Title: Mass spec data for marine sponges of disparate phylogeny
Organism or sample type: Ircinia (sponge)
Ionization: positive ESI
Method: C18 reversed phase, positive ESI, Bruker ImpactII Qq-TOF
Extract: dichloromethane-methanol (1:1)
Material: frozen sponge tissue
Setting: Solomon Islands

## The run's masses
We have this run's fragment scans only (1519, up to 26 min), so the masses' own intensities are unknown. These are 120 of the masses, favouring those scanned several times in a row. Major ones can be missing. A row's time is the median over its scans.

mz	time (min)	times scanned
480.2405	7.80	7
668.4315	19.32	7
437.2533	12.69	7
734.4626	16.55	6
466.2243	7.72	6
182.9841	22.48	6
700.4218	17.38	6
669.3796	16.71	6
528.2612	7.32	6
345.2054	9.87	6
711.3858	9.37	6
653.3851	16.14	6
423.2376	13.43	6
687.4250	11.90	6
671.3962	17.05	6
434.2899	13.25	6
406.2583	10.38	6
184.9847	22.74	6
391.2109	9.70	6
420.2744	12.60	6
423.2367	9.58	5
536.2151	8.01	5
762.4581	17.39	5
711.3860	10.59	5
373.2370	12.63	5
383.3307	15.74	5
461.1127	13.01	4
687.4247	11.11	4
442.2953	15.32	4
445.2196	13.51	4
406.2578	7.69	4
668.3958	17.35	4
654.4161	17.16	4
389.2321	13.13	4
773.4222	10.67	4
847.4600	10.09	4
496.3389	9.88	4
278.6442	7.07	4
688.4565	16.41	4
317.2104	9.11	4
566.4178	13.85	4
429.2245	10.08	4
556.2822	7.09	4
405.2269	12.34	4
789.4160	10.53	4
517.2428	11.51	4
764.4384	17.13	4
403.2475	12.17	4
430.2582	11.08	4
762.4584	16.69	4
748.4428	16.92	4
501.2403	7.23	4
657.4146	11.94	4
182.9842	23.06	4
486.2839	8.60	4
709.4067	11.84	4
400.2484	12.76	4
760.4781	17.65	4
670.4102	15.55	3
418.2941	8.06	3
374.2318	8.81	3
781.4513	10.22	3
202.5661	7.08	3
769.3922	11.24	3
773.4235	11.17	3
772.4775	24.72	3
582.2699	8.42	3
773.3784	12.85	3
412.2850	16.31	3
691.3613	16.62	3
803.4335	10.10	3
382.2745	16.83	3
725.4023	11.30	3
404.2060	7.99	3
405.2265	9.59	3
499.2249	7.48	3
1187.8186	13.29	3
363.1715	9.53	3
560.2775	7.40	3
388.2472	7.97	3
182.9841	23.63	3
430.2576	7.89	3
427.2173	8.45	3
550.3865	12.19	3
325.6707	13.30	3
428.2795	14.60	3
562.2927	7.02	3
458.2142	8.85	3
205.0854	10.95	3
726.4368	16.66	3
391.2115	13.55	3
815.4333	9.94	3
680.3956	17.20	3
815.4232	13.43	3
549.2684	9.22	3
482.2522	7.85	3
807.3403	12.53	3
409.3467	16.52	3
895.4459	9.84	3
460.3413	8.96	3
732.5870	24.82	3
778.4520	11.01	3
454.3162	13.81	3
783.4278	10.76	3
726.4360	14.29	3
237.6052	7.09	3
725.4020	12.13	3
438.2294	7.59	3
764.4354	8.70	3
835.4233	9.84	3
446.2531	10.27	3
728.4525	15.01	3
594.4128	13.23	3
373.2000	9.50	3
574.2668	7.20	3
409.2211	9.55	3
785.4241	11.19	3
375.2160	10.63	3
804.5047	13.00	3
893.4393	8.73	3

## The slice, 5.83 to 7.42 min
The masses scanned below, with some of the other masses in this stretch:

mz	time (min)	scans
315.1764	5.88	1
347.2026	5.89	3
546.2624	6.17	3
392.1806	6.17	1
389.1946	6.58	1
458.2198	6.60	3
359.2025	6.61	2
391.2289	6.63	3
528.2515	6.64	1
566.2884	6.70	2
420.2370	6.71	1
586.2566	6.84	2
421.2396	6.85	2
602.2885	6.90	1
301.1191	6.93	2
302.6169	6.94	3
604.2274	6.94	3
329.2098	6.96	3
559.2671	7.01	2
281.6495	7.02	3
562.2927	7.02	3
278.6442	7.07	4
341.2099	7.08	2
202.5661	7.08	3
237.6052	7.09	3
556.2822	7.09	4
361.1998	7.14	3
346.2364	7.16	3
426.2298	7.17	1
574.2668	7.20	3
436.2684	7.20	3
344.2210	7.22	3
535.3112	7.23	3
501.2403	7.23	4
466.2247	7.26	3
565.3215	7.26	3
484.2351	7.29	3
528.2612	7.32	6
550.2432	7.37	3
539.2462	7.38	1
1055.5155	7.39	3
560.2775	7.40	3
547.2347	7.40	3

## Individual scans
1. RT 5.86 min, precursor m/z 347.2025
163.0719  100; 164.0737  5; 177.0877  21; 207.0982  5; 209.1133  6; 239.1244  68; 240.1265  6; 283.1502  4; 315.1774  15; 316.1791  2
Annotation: [M+H]+ of C13H26N6O5; best candidate, uncertain: COCNc1nc(N(COC)COC)nc(N(COC)COC)n1. Confidence 0.69. Likely class: Triazines.
Candidates for C13H26N6O5 [M+H]+, with the chance of each:
  COCNc1nc(N(COC)COC)nc(N(COC)COC)n1, p=0.69
  none of these, p=0.31
Peaks:
  207.0982 C7H15N2O5+
  209.1133 C7H17N2O5+
  315.1774 C12H23N6O4+ (CH4O lost)

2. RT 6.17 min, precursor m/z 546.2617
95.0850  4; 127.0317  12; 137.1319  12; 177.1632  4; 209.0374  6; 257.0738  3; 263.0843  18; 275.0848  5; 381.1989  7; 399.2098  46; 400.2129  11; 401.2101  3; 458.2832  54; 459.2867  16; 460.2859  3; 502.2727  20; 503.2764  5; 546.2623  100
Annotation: Mass differences fit CO2 to 502.2727. Fragments with one fitting formula: 95.0850 C7H11+. Formula: undetermined. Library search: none.

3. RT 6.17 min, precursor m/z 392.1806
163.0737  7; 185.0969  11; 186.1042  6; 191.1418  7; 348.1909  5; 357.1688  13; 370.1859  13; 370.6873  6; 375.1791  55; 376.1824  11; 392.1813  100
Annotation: Formula candidates: C15H32NNaO7P+ 0.09. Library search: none.

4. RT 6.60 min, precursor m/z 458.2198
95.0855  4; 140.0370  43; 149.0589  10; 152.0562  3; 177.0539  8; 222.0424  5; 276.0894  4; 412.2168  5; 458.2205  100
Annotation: Mass differences fit CH2O2 to 412.2168. Formula candidates: C22H36NO7S+ 0.65. The first would be C22H35NO7S as [M+H]+. If C22H36NO7S+: fragments: 412.2168 C21H34NO5S+, 276.0894 C11H18NO5S+, 222.0424 C7H12NO5S+, 177.0539 C10H9O3+, 152.0562 C4H10NO5+, 149.0589 C9H9O2+, 140.0370 C3H10NO3S+, 95.0855 C7H11+. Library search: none.

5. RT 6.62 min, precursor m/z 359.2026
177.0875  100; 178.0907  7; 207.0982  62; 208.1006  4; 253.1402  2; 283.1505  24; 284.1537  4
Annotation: Ion formula C14H27N6O5+; adduct and structure open. Confidence 0.97. Likely class: Organonitrogen compounds.
Peaks:
  207.0982 C7H15N2O5+
  283.1505 C11H19N6O3+ (C3H8O2 lost)

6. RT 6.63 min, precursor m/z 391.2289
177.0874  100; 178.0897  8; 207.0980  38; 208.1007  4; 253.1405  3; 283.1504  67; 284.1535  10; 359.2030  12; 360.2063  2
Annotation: [M+H]+ of Hexa(methoxymethyl)melamine (C15H30N6O6); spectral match. COCN(COC)c1nc(N(COC)COC)nc(N(COC)COC)n1. Class: Organic nitrogen compounds / Organonitrogen compounds.
Peaks:
  253.1405 C9H21N2O6+
  359.2030 C14H27N6O5+ (CH4O lost)

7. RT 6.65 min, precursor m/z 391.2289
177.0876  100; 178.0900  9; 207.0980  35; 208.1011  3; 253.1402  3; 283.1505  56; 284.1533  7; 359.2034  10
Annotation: Putatively Hexa(methoxymethyl)melamine (C15H30N6O6, [M+H]+): COCN(COC)c1nc(N(COC)COC)nc(N(COC)COC)n1. Belongs to Organic nitrogen compounds > Organonitrogen compounds.
Peaks:
  253.1402 C9H21N2O6+
  359.2034 C14H27N6O5+ (CH4O lost)

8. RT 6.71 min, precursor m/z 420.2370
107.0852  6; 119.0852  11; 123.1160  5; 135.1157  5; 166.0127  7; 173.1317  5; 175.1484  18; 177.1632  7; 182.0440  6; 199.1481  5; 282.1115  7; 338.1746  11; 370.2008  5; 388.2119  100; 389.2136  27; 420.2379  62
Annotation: Likely formula C23H33NO6 ([M+H]+, ion C23H34NO6+). Confidence 0.75.
Peaks:
  107.0852 C8H11+
  119.0852 C9H11+
  123.1160 C9H15+
  135.1157 C10H15+
  166.0127 C7H4NO4+
  173.1317 C13H17+
  175.1484 C13H19+
  182.0440 C8H8NO4+
  199.1481 C15H19+
  338.1746 C21H24NO3+
  370.2008 C22H28NO4+
  388.2119 C22H30NO5+ (CH4O lost)
  420.2379 C23H34NO6+ precursor

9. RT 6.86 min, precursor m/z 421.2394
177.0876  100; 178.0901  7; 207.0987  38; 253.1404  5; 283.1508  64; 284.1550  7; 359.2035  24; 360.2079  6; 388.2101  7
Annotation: [M+H]+ of C16H32N6O7, probably COCOCN(COC)c1nc(N(COC)COC)nc(N(COC)COC)n1. Confidence 0.75. Likely class: Organonitrogen compounds.
Candidates for C16H32N6O7 [M+H]+, with the chance of each:
  COCOCN(COC)c1nc(N(COC)COC)nc(N(COC)COC)n1, p=0.75
  none of these, p=0.25
Peaks:
  253.1404 C9H21N2O6+
  283.1508 C10H23N2O7+
  359.2035 C14H27N6O5+ (*CN(COC)c1nc(N(COC)COC)nc(N(COC)COC)n1)

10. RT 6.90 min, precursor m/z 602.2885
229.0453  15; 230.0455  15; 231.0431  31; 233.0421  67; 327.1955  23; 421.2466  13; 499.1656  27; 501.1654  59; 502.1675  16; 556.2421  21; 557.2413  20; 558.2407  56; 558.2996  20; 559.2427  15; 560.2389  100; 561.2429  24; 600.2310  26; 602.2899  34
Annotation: Mass differences fit C3H6 to 560.2389, CO2 to 558.2996. Formula: undetermined. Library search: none.

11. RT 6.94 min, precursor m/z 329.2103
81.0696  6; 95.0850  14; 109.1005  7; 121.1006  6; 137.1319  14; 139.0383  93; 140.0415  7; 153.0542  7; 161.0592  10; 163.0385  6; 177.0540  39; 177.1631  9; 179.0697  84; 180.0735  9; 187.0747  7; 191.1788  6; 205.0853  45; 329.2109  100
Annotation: Ion formula C21H29O3+; adduct and structure open. Confidence 0.97.
Peaks:
  81.0696 C6H9+
  95.0850 C7H11+
  109.1005 C8H13+
  121.1006 C9H13+
  139.0383 C7H7O3+
  153.0542 C8H9O3+
  161.0592 C10H9O2+
  163.0385 C9H7O3+
  177.0540 C10H9O3+
  179.0697 C10H11O3+
  187.0747 C12H11O2+
  191.1788 C14H23+
  205.0853 C12H13O3+
  329.2109 C21H29O3+ precursor

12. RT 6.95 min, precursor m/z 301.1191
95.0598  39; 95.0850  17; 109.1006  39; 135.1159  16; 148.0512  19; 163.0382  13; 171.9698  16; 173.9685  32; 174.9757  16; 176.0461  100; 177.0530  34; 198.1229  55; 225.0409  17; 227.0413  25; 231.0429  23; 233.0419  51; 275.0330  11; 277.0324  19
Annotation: Fragments with one fitting formula: 109.1006 C8H13+. Formula: undetermined. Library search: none.

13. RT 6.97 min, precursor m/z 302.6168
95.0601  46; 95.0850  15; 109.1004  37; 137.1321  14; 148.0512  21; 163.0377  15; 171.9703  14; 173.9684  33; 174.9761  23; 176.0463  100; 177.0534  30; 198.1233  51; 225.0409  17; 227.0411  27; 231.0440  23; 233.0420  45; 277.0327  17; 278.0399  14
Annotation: Fragments with one fitting formula: 95.0850 C7H11+, 95.0601 C5H7N2+. Formula: undetermined. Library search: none.

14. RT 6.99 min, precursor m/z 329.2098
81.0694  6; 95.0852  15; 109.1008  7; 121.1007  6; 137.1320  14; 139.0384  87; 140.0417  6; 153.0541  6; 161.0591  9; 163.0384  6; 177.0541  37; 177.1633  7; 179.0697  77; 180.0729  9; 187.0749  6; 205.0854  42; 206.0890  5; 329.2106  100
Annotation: Ion formula C21H29O3+; adduct and structure open. Confidence 0.97.
Peaks:
  81.0694 C6H9+
  95.0852 C7H11+
  109.1008 C8H13+
  121.1007 C9H13+
  139.0384 C7H7O3+
  153.0541 C8H9O3+
  161.0591 C10H9O2+
  163.0384 C9H7O3+
  177.0541 C10H9O3+
  179.0697 C10H11O3+
  187.0749 C12H11O2+
  205.0854 C12H13O3+
  329.2106 C21H29O3+ precursor

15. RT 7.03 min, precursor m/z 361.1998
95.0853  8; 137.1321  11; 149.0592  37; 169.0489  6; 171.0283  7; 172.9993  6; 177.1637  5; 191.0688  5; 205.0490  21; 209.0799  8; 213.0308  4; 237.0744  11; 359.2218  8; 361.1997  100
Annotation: Tentative composition C21H29O5+. Confidence 0.64.
Peaks:
  95.0853 C7H11+
  149.0592 C9H9O2+
  169.0489 C8H9O4+
  171.0283 C7H7O5+
  191.0688 C11H11O3+
  205.0490 C11H9O4+
  209.0799 C11H13O4+
  237.0744 C12H13O5+
  361.1997 C21H29O5+ precursor

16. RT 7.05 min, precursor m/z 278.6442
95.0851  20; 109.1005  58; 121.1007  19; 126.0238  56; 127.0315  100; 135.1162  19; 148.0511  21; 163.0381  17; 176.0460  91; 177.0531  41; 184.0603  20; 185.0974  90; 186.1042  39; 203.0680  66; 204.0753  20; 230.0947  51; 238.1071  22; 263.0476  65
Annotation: Formula: undetermined. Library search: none.

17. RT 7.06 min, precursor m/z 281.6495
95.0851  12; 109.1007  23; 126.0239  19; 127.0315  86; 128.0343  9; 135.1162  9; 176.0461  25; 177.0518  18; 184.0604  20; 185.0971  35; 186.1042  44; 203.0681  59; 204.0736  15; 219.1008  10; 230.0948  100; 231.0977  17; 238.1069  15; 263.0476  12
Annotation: Formula: undetermined. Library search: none.

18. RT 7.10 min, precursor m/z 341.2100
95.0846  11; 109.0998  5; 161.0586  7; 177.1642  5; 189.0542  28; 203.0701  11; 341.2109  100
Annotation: Ion formula C22H29O3+; adduct and structure open. Confidence 0.99.
Candidates for C22H28O3 [M+H]+, with the chance of each:
  Piperochromenoic acid, CC(C)=CCCC(C)=CCCC1(C)C=Cc2cc(C(=O)O)ccc2O1, p=0.06
  CC(C)=CCCC(C)=CCCC1(C)C=Cc2c(O)ccc(C=O)c2O1, p=0.05
  CC(C)=CCCC(C)=CCCC(C)c1cc2cc3c(cc2o1)OCO3, p=0.03
  none of these, p=0.86
Peaks:
  95.0846 C7H11+
  109.0998 C8H13+
  161.0586 C10H9O2+
  189.0542 C11H9O3+
  203.0701 C12H11O3+
  341.2109 C22H29O3+ precursor

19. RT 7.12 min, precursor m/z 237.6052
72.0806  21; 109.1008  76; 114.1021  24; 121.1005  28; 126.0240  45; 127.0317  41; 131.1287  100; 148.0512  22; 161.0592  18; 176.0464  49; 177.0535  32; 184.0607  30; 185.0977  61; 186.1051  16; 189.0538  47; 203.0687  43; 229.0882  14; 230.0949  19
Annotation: Formula: undetermined. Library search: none.

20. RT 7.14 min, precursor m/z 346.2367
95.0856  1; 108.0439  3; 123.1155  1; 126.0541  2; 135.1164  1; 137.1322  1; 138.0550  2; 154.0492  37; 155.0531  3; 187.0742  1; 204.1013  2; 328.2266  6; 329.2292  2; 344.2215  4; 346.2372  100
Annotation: Likely formula C21H31NO3 ([M+H]+, ion C21H32NO3+). Confidence 0.98.
Peaks:
  95.0856 C7H11+
  108.0439 C6H6NO+
  126.0541 C6H8NO2+
  138.0550 C7H8NO2+
  154.0492 C7H8NO3+
  204.1013 C12H14NO2+
  328.2266 C21H30NO2+ (H2O lost)
  346.2372 C21H32NO3+ precursor

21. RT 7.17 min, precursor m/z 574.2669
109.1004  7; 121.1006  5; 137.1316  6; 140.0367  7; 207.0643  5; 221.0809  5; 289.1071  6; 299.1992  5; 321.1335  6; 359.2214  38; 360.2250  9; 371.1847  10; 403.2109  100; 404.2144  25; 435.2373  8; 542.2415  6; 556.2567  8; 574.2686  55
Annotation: Mass differences fit C8H13NO5 to 371.1847. Formula: undetermined. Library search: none.

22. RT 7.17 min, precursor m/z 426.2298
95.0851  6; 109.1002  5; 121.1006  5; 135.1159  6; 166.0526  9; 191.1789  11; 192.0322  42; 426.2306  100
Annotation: Tentative composition C22H36NO5S+. Confidence 0.51.
Peaks:
  95.0851 C7H11+
  109.1002 C8H13+
  121.1006 C9H13+
  135.1159 C10H15+
  166.0526 C5H12NO3S+
  191.1789 C14H23+
  192.0322 C6H10NO4S+
  426.2306 C22H36NO5S+ precursor

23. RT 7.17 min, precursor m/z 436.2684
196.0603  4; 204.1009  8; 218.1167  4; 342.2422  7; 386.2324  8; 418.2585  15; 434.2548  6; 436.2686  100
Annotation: Likely formula C24H37NO6 ([M+H]+, ion C24H38NO6+). Confidence 0.80.
Peaks:
  196.0603 C9H10NO4+
  204.1009 C12H14NO2+
  218.1167 C13H16NO2+
  342.2422 C22H32NO2+ (C2H6O4 lost)
  386.2324 C23H32NO4+
  418.2585 C24H36NO5+ (H2O lost)
  436.2686 C24H38NO6+ precursor

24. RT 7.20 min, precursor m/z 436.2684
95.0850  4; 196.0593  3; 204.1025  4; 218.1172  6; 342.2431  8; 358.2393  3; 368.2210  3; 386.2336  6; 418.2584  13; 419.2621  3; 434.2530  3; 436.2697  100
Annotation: Likely formula C24H37NO6 ([M+H]+, ion C24H38NO6+). Confidence 0.80.
Peaks:
  95.0850 C7H11+
  196.0593 C9H10NO4+
  204.1025 C12H14NO2+
  218.1172 C13H16NO2+
  342.2431 C22H32NO2+ (C2H6O4 lost)
  358.2393 C22H32NO3+ (C2H6O3 lost)
  368.2210 C23H30NO3+
  386.2336 C23H32NO4+
  418.2584 C24H36NO5+ (H2O lost)
  436.2697 C24H38NO6+ precursor

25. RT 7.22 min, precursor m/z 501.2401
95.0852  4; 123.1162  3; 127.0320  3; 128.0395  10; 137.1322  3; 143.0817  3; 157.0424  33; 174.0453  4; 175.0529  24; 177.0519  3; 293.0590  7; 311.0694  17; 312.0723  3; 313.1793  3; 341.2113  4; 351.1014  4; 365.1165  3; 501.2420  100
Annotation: Fragments with one fitting formula: 95.0852 C7H11+. Formula candidates: C27H37N2O5S+ 0.21. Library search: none.

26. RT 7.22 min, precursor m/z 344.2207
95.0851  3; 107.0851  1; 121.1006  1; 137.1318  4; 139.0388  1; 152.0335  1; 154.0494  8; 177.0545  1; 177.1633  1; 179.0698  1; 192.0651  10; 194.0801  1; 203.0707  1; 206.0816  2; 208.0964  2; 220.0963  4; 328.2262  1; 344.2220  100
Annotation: Likely formula C21H29NO3 ([M+H]+, ion C21H30NO3+). Confidence 0.75.
Peaks:
  95.0851 C7H11+
  107.0851 C8H11+
  121.1006 C9H13+
  139.0388 C7H7O3+
  152.0335 C7H6NO3+
  154.0494 C7H8NO3+
  177.0545 C10H9O3+
  179.0698 C10H11O3+
  192.0651 C10H10NO3+
  194.0801 C10H12NO3+
  203.0707 C12H11O3+
  206.0816 C11H12NO3+
  208.0964 C11H14NO3+
  220.0963 C12H14NO3+
  344.2220 C21H30NO3+ precursor

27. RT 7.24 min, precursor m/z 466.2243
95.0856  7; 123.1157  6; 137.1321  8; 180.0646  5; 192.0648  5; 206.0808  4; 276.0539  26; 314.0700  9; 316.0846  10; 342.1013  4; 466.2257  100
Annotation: Likely formula C24H35NO6S ([M+H]+, ion C24H36NO6S+). Confidence 0.94.
Candidates for C24H35NO6S [M+H]+, with the chance of each:
  CC(=CCC1=C(O)C(=O)C=C(N(C)CCS(=O)(=O)O)C1=O)CCC1(C)CCC=C(C)C1C (in silico), p=0.10
  none of these, p=0.90
Peaks:
  95.0856 C7H11+
  123.1157 C9H15+
  180.0646 C9H10NO3+
  192.0648 C10H10NO3+
  206.0808 C11H12NO3+
  276.0539 C10H14NO6S+
  314.0700 C13H16NO6S+
  316.0846 C13H18NO6S+
  342.1013 C15H20NO6S+
  466.2257 C24H36NO6S+ precursor

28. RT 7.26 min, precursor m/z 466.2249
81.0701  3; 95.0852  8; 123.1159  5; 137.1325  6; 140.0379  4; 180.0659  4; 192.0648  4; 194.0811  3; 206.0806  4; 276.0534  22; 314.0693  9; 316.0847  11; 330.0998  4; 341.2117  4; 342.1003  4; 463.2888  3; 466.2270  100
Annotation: Likely formula C24H35NO6S ([M+H]+, ion C24H36NO6S+). Confidence 0.95.
Candidates for C24H35NO6S [M+H]+, with the chance of each:
  CC(=CCC1=C(O)C(=O)C=C(N(C)CCS(=O)(=O)O)C1=O)CCC1(C)CCC=C(C)C1C (in silico), p=0.10
  none of these, p=0.90
Peaks:
  81.0701 C6H9+
  95.0852 C7H11+
  123.1159 C9H15+
  140.0379 C3H10NO3S+
  180.0659 C9H10NO3+
  192.0648 C10H10NO3+
  194.0811 C10H12NO3+
  206.0806 C11H12NO3+
  276.0534 C10H14NO6S+
  314.0693 C13H16NO6S+
  316.0847 C13H18NO6S+
  330.0998 C14H20NO6S+
  342.1003 C15H20NO6S+
  466.2270 C24H36NO6S+ precursor

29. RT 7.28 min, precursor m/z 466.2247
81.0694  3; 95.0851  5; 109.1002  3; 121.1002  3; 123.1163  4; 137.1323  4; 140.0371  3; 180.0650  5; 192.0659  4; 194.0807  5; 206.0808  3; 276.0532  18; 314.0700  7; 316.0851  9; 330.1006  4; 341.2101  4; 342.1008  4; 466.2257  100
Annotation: Likely formula C24H35NO6S ([M+H]+, ion C24H36NO6S+). Confidence 0.95.
Candidates for C24H35NO6S [M+H]+, with the chance of each:
  CC(=CCC1=C(O)C(=O)C=C(N(C)CCS(=O)(=O)O)C1=O)CCC1(C)CCC=C(C)C1C (in silico), p=0.10
  none of these, p=0.90
Peaks:
  81.0694 C6H9+
  95.0851 C7H11+
  109.1002 C8H13+
  121.1002 C9H13+
  123.1163 C9H15+
  140.0371 C3H10NO3S+
  180.0650 C9H10NO3+
  192.0659 C10H10NO3+
  194.0807 C10H12NO3+
  206.0808 C11H12NO3+
  276.0532 C10H14NO6S+
  314.0700 C13H16NO6S+
  316.0851 C13H18NO6S+
  330.1006 C14H20NO6S+
  341.2101 C22H29O3+
  342.1008 C15H20NO6S+
  466.2257 C24H36NO6S+ precursor

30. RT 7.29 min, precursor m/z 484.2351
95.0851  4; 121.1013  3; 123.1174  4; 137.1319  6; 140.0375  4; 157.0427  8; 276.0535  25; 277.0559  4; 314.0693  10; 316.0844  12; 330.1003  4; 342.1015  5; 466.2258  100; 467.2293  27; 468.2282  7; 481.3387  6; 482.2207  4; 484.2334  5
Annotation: Tentative composition C24H38NO7S+. Another ion of the same compound would help confirm this. Confidence 0.85.
Peaks:
  95.0851 C7H11+
  123.1174 C9H15+
  276.0535 C10H14NO6S+
  314.0693 C13H16NO6S+
  316.0844 C13H18NO6S+
  330.1003 C14H20NO6S+
  342.1015 C15H20NO6S+
  466.2258 C24H36NO6S+ (H2O lost)
  484.2334 C24H38NO7S+ precursor

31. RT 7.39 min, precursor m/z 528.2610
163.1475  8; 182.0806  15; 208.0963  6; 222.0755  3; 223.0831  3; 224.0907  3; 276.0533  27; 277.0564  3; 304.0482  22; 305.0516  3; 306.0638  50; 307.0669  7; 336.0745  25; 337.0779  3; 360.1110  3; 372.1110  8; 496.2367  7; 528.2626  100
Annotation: Tentative composition C26H42NO8S+. Confidence 0.65.
Peaks:
  163.1475 C12H19+
  182.0806 C9H12NO3+
  208.0963 C11H14NO3+
  222.0755 C11H12NO4+
  224.0907 C11H14NO4+
  276.0533 C10H14NO6S+
  304.0482 C11H14NO7S+
  306.0638 C11H16NO7S+
  336.0745 C12H18NO8S+
  360.1110 C15H22NO7S+
  372.1110 C16H22NO7S+
  496.2367 C25H38NO7S+ (CH4O lost)
  528.2626 C26H42NO8S+ precursor

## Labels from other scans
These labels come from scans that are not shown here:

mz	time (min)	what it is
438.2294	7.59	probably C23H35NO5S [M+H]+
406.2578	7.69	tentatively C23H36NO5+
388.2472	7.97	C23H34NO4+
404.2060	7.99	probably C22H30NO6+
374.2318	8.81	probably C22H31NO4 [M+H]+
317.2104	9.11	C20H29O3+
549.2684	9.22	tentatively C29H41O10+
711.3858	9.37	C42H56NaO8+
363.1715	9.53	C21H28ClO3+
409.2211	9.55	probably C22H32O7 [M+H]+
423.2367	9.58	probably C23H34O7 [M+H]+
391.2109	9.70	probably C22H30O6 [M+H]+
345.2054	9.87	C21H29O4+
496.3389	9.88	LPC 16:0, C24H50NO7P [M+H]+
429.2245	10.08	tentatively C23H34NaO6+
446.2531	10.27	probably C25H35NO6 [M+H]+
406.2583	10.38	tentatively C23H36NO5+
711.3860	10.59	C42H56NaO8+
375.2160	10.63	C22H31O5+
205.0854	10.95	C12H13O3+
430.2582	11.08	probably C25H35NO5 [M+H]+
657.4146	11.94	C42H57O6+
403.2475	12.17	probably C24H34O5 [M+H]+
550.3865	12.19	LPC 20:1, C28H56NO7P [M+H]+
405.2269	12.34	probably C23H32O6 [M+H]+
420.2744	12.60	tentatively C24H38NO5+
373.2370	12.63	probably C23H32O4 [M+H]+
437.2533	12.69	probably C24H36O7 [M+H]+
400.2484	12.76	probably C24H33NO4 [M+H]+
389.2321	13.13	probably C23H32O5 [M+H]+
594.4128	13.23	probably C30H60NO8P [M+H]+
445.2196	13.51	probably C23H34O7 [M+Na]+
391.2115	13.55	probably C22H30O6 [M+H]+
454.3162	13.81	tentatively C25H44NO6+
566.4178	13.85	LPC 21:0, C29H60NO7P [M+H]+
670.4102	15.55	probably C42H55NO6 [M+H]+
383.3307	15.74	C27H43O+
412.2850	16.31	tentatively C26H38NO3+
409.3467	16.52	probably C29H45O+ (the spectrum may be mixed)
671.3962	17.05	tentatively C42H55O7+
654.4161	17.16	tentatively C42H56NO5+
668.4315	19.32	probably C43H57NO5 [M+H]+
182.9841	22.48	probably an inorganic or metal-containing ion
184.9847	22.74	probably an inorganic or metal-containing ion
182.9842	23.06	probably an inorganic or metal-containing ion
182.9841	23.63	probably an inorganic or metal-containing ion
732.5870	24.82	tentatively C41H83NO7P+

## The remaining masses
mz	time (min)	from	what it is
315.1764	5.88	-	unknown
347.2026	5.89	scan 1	tentatively COCNc1nc(N(COC)COC)nc(N(COC)COC)n1, C13H26N6O5 [M+H]+, usually a lab contaminant
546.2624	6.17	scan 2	unknown
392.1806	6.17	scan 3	unknown
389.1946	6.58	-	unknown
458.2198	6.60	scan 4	unknown
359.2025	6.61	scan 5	C14H27N6O5+
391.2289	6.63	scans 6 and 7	putatively Hexa(methoxymethyl)melamine, C15H30N6O6 [M+H]+, usually a lab contaminant
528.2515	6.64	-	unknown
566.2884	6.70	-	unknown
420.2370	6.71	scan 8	probably C23H33NO6 [M+H]+
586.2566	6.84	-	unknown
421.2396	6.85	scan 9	likely COCOCN(COC)c1nc(N(COC)COC)nc(N(COC)COC)n1, C16H32N6O7 [M+H]+, usually a lab contaminant
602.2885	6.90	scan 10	unknown
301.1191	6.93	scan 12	unknown
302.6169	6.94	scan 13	unknown
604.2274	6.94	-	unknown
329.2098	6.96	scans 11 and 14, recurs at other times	C21H29O3+ (perhaps background, or a peak's tail)
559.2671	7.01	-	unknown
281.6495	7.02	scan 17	unknown
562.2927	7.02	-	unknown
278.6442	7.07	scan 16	unknown
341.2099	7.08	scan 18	C22H29O3+
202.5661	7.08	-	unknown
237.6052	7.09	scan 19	unknown
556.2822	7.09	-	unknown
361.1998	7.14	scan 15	tentatively C21H29O5+
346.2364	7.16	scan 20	probably C21H31NO3 [M+H]+
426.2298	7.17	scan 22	tentatively C22H36NO5S+
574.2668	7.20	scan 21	unknown
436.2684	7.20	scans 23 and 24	probably C24H37NO6 [M+H]+
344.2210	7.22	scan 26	probably C21H29NO3 [M+H]+
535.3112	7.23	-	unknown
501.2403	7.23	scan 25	unknown
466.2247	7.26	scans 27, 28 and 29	probably C24H35NO6S [M+H]+
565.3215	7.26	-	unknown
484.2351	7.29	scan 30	tentatively C24H38NO7S+
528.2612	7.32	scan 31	tentatively C26H42NO8S+
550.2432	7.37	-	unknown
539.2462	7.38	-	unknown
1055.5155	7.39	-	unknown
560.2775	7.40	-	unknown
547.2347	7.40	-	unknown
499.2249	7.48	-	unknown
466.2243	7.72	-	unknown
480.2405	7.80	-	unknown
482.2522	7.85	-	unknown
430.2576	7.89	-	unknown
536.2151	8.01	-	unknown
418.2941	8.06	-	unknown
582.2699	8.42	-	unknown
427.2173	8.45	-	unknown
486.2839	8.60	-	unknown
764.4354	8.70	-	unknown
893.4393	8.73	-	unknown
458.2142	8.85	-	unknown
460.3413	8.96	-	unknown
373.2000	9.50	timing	probably [M+H-2H2O]+ of the molecule that gives 409.2211 (C22H32O7)
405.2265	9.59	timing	probably [M+H-H2O]+ of the molecule that gives 423.2367 (C23H34O7)
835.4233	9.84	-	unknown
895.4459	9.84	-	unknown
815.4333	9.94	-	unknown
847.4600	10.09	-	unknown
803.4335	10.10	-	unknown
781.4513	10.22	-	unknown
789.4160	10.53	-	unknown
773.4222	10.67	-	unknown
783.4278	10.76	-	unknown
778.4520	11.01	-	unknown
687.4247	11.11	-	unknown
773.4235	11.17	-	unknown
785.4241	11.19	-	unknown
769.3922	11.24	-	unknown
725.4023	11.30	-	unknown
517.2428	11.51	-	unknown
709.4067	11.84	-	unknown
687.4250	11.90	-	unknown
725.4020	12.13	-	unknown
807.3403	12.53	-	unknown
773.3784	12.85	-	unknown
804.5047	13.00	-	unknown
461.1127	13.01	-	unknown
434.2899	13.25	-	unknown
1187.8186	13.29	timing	probably [2M+H]+ of the molecule that gives 594.4128 (C30H60NO8P)
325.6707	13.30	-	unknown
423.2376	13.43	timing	probably [M+H]+ of the molecule that gives 445.2196 (C23H34O7)
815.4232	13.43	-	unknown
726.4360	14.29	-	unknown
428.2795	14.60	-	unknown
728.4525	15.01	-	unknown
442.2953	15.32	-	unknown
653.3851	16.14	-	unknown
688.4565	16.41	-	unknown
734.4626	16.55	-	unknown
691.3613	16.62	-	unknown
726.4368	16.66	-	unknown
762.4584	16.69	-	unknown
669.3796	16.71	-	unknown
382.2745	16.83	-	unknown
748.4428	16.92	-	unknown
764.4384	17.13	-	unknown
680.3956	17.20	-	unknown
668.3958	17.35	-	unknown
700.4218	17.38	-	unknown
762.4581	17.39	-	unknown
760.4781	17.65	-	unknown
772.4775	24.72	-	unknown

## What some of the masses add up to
- At 9.55 min, 2 masses probably come from one molecule, C22H32O7: 409.2211 [M+H]+ and 373.2000 [M+H-2H2O]+.
- At 9.58 min, 2 masses probably come from one molecule, C23H34O7: 423.2367 [M+H]+ and 405.2265 [M+H-H2O]+.
- At 13.23 min, 2 masses probably come from one molecule, C30H60NO8P: 594.4128 [M+H]+ and 1187.8186 [2M+H]+.
- At 13.51 min, 2 masses probably come from one molecule, C23H34O7: 445.2196 [M+Na]+ and 423.2376 [M+H]+.